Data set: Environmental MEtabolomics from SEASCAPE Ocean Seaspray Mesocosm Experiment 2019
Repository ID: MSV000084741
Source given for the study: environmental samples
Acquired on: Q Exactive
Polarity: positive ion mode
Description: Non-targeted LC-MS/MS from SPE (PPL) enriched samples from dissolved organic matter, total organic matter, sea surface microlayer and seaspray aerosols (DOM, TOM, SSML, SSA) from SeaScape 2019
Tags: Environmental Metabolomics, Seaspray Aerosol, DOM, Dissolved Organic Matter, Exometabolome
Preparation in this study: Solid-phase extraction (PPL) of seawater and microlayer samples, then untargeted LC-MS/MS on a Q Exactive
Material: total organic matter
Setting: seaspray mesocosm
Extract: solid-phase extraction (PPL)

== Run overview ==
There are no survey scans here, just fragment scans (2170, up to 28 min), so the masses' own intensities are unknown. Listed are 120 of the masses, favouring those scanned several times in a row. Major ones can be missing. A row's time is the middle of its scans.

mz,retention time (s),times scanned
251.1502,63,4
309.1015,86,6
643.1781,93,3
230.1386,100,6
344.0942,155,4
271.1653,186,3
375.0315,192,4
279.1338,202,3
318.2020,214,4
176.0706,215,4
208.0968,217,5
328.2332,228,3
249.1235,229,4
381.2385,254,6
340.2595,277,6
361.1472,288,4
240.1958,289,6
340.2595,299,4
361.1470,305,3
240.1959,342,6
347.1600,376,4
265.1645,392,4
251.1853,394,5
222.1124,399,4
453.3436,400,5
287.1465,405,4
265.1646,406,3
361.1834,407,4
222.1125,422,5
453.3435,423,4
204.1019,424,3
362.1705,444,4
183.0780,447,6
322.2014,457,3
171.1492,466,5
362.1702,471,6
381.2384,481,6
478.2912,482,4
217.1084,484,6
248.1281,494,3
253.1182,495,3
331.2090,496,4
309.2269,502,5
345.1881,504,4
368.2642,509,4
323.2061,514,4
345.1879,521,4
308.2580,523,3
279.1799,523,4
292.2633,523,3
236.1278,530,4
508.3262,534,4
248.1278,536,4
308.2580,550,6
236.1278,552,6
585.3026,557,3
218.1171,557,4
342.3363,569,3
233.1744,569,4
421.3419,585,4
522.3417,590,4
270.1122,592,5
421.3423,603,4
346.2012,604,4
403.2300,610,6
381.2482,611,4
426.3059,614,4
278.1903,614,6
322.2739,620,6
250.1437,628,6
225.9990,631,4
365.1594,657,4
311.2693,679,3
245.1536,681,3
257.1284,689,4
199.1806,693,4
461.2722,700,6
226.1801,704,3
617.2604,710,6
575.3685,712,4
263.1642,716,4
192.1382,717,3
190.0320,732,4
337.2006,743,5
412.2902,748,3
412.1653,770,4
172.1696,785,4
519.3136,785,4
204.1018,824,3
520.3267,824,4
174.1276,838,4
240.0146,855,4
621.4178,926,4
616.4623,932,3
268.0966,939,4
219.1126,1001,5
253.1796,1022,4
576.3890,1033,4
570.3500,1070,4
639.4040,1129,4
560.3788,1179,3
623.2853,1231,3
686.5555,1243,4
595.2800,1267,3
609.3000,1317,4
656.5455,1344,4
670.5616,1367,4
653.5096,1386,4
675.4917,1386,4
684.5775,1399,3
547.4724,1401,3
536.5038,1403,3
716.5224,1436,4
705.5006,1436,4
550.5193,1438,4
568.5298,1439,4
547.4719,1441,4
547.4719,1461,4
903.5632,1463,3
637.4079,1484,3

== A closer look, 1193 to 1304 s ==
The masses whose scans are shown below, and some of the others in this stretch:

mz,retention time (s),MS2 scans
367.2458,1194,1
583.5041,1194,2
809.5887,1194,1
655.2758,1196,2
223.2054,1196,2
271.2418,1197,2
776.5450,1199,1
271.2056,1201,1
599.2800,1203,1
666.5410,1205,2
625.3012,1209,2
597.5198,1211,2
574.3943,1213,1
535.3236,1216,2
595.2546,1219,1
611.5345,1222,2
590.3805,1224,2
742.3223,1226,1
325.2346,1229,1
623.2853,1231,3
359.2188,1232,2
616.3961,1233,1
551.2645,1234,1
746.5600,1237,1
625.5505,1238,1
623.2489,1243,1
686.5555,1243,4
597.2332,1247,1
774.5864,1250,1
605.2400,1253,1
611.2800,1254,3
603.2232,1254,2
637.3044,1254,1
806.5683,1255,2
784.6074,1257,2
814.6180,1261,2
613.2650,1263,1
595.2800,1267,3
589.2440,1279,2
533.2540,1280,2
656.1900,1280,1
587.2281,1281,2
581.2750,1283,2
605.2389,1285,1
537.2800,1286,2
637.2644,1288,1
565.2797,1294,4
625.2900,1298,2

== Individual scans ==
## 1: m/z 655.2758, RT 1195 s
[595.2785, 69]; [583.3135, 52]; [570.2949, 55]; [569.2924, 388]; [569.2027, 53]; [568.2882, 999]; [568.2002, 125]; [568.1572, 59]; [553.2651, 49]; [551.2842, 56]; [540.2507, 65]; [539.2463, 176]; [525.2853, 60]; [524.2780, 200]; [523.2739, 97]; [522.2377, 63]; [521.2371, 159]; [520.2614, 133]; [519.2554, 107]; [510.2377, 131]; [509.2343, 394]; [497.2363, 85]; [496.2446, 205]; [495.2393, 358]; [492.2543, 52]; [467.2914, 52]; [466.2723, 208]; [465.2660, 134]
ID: Tentative composition C36H39N4O8+. A better scan would help confirm this.

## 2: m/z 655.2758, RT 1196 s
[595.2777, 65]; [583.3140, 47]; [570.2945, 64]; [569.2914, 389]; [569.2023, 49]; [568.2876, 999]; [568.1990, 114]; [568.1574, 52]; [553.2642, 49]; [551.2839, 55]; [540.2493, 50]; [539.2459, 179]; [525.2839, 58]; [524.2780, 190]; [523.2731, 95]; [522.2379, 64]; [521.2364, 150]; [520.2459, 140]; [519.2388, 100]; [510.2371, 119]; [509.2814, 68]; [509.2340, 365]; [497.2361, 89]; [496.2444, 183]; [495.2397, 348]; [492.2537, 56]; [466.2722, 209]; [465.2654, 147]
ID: Tentative composition C36H39N4O8+. A better scan would help confirm this.

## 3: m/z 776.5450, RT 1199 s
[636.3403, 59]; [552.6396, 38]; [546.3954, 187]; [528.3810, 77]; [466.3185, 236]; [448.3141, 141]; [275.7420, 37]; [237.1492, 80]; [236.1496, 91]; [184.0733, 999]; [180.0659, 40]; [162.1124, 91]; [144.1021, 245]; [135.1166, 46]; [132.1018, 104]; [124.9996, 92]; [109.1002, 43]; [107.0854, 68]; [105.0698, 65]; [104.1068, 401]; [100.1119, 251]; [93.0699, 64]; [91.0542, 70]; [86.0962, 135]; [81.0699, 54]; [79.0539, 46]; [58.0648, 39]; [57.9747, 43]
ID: Level 3: DGTS 38:10 | C48H73NO7 | [M+H]+.

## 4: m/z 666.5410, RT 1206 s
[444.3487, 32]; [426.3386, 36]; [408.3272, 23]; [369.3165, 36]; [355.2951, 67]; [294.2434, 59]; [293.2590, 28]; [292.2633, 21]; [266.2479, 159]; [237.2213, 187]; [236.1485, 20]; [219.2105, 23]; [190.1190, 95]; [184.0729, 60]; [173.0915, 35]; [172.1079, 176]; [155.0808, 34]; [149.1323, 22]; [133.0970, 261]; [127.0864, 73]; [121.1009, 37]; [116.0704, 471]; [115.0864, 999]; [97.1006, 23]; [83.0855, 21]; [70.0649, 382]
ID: Tentative composition C38H72N3O6+.

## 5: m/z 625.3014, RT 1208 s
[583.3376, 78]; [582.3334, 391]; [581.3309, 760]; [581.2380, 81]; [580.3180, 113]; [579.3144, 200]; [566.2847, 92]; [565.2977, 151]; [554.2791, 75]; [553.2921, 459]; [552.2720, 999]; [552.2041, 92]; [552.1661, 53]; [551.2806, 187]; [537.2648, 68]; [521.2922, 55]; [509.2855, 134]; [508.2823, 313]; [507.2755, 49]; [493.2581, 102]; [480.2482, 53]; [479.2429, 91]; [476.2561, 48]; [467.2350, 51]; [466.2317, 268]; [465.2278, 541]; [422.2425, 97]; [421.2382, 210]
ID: Neutral losses: C5H8O4 to 493.2581. Ion C36H41N4O6+, likely [M+H]+ of C36H40N4O6; structure open. Likely class: Tetrapyrroles and derivatives.
Structure candidates for C36H40N4O6 [M+H]+, most likely first: 0.08 C=CC1=C(C)C2=NC1=CC1=NC(=CC3=C(C)C(=C(O)O)C(=N3)C(CC(=O)OCC)=C3NC(=C2)C(C)C3CCC(=O)O)C(CC)=C1C | 0.06 CCC1=C(C)C2=CC3=C(C=CO)C(C)(O)C(=CC4=NC(=CC5=NC(=CC1=N2)C(C)=C5CCC(=O)OC)C(CCC(=O)OC)=C4C)N3 | 0.86 other

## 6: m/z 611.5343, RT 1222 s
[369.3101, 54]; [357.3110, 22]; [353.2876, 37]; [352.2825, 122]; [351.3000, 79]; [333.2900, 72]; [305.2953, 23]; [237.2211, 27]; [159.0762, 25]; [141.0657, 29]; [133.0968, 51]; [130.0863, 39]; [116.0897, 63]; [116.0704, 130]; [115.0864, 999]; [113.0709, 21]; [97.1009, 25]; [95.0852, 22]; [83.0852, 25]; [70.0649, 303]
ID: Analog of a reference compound (CCCCCCCCCCCCCCC(=O)OC(CCCCCCC)CCCCCCC(=O)NC(CCCN)C(=O)O); mass difference +14.0157, +CH2. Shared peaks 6, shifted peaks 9. Formula C36H70N2O5, [M+H]+. The scaffold is a hypothesis.

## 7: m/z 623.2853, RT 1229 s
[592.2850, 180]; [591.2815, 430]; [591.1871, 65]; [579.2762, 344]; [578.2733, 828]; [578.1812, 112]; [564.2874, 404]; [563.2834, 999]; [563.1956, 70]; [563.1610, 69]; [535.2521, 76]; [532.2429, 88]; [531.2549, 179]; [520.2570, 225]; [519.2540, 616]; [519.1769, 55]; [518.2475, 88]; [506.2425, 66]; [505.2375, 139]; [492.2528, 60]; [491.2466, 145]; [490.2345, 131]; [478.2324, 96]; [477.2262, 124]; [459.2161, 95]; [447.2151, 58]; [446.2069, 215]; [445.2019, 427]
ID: Neutral losses: C6H10O4 to 477.2262. Tentative composition C36H39N4O6+. A better scan would help confirm this.

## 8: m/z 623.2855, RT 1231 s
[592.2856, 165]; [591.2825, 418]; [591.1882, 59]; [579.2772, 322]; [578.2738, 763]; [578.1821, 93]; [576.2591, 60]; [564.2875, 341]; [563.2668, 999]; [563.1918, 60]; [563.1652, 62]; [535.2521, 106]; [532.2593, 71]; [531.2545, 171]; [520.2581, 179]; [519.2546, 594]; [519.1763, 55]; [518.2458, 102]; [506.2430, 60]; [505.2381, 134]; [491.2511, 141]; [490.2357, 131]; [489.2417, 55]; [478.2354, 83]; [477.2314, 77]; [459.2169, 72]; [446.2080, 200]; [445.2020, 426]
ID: Tentative composition C36H39N4O6+. A better scan would help confirm this.

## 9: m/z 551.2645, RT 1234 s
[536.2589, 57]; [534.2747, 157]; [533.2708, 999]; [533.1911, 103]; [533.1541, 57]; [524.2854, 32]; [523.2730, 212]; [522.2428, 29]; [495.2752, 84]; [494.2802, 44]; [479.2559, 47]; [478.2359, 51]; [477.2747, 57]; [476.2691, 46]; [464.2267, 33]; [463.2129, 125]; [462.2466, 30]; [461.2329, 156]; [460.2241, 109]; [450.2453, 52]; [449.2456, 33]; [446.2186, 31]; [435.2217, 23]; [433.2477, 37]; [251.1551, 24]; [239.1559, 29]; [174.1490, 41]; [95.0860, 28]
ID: Tentative composition C33H35N4O4+. A better scan would help confirm this.

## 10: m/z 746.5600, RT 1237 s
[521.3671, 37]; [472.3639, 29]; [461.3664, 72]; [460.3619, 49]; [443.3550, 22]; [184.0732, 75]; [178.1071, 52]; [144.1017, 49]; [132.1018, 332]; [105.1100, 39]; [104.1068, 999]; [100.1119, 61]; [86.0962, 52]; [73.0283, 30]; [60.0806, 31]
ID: Ion C44H76NO8+, likely [M+H]+ of C44H75NO8; structure open. Likely class: Glycerolipids.

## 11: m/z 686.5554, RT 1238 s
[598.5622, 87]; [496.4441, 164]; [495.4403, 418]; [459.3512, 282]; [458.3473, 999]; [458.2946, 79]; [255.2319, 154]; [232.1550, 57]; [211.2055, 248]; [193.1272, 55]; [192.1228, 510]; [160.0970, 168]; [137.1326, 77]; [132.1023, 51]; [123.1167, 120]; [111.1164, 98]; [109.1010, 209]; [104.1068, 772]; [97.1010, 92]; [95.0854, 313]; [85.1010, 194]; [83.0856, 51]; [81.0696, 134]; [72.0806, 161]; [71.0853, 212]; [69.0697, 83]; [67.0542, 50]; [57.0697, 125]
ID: Composition C39H76NO8+; not identified further.

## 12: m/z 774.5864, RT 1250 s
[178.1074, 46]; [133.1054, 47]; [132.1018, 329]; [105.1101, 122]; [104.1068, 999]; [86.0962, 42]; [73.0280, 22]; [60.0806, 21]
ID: Tentative composition C46H80NO8+.

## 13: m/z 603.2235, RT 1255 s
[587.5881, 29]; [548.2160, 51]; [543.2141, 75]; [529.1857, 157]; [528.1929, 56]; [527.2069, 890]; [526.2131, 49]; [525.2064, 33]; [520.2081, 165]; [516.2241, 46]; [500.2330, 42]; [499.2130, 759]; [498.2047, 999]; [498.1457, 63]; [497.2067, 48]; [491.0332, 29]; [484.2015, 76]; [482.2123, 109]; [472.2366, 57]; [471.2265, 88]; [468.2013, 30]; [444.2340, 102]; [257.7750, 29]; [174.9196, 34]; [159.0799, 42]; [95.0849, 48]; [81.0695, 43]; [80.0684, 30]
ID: Tentative composition C35H31N4O6+.
Structure candidates for C35H30N4O6 [M+H]+, most likely first: 0.42 C=CC1=C(C)c2cc3[nH]c(cc4nc(c5c6[nH]c(cc1n2)c(C)c6C(=O)C5(O)C(=O)OC)C(C=CC(=O)O)=C4C)c(C)c3C=C | 0.04 C=CC1=C(C)C2=NC1=CC1=C(C)C3=C(O)C(C(=O)OC)C(=C4N=C(C=c5[nH]c(c(C=C)c5C)=C2)C(C)=C4C=CC2(O)OO2)C3=N1 | 0.54 other

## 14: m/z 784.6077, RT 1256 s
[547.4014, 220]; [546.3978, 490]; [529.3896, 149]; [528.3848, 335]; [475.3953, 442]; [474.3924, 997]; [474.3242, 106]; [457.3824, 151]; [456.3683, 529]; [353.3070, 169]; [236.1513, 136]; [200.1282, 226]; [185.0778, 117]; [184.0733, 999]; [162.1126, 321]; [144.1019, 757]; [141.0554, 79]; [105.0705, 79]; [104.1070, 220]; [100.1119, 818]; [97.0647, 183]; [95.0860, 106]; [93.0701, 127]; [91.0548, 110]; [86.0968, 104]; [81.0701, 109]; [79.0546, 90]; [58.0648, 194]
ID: Small ions: 162.1126 C7H16NO3+, 144.1019 C7H14NO2+, 104.1070 C5H14NO+, 100.1119 C6H14N+, 58.0648 C3H8N+. Commonly read as 104.1070 (choline), though other structures fit.

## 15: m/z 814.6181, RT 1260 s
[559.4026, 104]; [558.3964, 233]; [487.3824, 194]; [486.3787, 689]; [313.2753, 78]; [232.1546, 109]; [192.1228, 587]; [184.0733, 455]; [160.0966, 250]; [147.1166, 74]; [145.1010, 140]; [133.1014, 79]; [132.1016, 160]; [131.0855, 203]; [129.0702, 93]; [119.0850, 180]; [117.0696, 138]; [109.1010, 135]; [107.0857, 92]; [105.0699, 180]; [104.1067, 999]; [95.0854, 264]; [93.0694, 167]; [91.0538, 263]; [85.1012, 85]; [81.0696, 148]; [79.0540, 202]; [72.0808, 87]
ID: Small ions: 160.0966 C7H14NO3+, 131.0855 C10H11+, 104.1067 C5H14NO+, 95.0854 C7H11+, 91.0538 C7H7+. Commonly read as 104.1067 (choline), 91.0538 (benzyl or tropylium), though other structures fit.

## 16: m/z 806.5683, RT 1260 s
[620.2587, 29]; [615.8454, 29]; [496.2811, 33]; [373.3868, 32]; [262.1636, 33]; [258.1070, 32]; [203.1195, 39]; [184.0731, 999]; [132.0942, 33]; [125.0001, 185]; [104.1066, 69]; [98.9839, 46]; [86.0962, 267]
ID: Fragments are those of a phosphatidylcholine. Mass fits PC 38:6, C46H80NO8P, as [M+H]+.

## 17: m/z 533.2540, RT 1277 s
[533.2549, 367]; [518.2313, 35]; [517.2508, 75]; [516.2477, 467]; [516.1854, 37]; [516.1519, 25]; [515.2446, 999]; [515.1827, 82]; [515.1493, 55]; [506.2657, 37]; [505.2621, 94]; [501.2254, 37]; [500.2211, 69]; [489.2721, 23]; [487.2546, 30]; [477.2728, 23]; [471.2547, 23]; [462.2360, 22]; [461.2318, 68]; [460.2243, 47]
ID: Tentative composition C33H33N4O3+.

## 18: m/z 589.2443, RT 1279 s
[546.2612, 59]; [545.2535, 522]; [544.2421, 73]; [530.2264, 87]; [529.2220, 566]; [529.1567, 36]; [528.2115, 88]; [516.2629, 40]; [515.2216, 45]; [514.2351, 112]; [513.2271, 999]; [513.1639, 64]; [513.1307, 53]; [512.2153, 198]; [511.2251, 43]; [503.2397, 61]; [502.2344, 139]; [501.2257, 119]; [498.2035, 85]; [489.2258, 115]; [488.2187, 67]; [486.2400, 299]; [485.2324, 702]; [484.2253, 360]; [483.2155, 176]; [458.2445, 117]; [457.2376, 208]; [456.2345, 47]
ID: Neutral losses: CO2 to 545.2535, C2H4O2 to 529.2220.

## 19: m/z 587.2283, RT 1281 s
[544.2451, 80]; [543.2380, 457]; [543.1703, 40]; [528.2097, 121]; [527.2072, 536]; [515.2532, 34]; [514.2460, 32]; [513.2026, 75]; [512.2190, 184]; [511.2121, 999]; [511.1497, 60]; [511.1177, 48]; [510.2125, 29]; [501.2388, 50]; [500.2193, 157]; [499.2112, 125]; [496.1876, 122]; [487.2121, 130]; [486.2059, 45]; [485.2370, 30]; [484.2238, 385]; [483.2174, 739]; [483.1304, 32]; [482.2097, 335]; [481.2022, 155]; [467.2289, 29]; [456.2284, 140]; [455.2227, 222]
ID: Neutral losses: CO2 to 543.2380, C2H4O2 to 527.2072. Tentative composition C35H31N4O5+. A better scan would help confirm this.
Structure candidates for C35H30N4O5 [M+H]+, most likely first: 0.27 C=CC1=C(C)c2cc3[nH]c(c(C=CC(=O)O)c3C)c3c4nc(cc5[nH]c(cc1n2)c(C)c5C=C)C(C)=C4C(=O)C3C(=O)OC | 0.73 other

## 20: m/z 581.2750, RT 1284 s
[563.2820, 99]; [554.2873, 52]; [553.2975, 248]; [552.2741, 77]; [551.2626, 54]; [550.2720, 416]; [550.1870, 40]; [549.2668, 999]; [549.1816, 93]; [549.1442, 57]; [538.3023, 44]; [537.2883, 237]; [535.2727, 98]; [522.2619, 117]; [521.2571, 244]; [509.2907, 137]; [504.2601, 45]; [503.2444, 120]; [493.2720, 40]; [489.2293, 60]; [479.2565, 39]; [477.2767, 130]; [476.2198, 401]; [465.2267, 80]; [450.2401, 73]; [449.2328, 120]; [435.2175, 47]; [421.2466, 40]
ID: Neutral losses: C5H8O4 to 449.2328. Tentative composition C34H37N4O5+. A better scan would help confirm this.

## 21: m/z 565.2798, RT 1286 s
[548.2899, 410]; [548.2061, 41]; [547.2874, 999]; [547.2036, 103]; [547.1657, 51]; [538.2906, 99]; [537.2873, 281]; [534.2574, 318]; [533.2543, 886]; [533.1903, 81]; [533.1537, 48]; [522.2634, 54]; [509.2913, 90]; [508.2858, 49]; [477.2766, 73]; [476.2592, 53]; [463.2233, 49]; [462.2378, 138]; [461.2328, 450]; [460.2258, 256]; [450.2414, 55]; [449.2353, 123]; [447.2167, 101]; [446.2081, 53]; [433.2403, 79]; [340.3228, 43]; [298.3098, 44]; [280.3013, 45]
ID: Neutral losses: CH4O to 533.2543. Tentative composition C34H37N4O4+.
Structure candidates for C34H36N4O4 [M+H]+, most likely first: 0.19 C=Cc1c2[nH]c(c1C)C=C1NC(=C3c4[nH]c(c(C)c4C(=O)C3C(=O)OC)C=c3[nH]c(c(C=O)c3CC)=C2)C(CC)C1C | 0.11 C=Cc1c2[nH]c(c1C)C=C1NC(=C3c4[nH]c(c(C)c4C(=O)C3C=O)C=c3[nH]c(c(C)c3CC)=C2)C(CCC(=O)O)C1C | 0.06 C=Cc1c2[nH]c(c1C)C=C1NC(=C3c4[nH]c(c(C)c4C(=O)C3C(=O)OC)C=c3[nH]c(c(C)c3C)=C2)C(CCC=O)C1C | 0.64 other

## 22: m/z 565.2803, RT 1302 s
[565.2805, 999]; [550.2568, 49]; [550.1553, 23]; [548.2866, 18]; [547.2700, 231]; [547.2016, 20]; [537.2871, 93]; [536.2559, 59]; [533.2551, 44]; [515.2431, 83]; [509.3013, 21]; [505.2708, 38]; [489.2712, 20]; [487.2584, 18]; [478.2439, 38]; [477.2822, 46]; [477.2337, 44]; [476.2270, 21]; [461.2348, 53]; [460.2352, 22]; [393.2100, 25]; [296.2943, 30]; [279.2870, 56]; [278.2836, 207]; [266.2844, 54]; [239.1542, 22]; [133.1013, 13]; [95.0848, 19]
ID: Neutral losses: H2O to 547.2700, CH4O to 533.2551. Tentative composition C34H37N4O4+.

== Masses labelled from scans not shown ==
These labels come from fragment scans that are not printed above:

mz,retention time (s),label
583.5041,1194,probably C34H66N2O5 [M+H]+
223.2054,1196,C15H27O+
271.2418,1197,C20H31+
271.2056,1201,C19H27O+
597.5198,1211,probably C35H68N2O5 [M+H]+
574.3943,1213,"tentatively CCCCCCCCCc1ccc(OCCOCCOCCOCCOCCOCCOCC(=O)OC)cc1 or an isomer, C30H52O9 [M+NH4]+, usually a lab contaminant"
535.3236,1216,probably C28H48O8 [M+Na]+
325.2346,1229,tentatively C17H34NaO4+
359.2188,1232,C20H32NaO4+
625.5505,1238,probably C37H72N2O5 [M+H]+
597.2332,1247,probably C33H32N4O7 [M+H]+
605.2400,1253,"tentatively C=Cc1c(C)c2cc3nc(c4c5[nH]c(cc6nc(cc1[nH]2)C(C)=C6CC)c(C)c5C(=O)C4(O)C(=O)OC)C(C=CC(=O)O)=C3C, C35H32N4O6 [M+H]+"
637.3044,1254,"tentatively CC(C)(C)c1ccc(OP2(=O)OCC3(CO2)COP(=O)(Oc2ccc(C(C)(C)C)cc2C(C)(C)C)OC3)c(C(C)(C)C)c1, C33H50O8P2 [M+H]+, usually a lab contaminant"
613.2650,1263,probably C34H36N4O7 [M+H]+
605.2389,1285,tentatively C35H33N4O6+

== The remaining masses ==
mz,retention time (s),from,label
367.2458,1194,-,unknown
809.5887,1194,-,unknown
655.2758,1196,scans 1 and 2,tentatively C36H39N4O8+
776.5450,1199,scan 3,"DGTS 38:10, C48H73NO7 [M+H]+"
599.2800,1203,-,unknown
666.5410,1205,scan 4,tentatively C38H72N3O6+
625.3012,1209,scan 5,probably C36H40N4O6 [M+H]+
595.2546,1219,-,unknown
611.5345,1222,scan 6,probably C36H70N2O5 [M+H]+
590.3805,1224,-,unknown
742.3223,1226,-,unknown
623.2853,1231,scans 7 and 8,tentatively C36H39N4O6+
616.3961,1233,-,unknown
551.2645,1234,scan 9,tentatively C33H35N4O4+
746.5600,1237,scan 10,probably C44H75NO8 [M+H]+
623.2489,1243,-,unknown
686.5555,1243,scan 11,C39H76NO8+
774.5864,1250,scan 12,tentatively C46H80NO8+
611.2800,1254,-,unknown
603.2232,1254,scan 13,tentatively C35H31N4O6+
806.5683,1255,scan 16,"PC 38:6, C46H80NO8P [M+H]+"
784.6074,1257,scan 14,unknown
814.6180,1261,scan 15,unknown
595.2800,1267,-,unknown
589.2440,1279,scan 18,unknown
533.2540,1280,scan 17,tentatively C33H33N4O3+
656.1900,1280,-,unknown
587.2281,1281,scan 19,tentatively C35H31N4O5+
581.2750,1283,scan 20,tentatively C34H37N4O5+
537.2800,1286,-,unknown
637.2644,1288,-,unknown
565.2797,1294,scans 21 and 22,tentatively C34H37N4O4+
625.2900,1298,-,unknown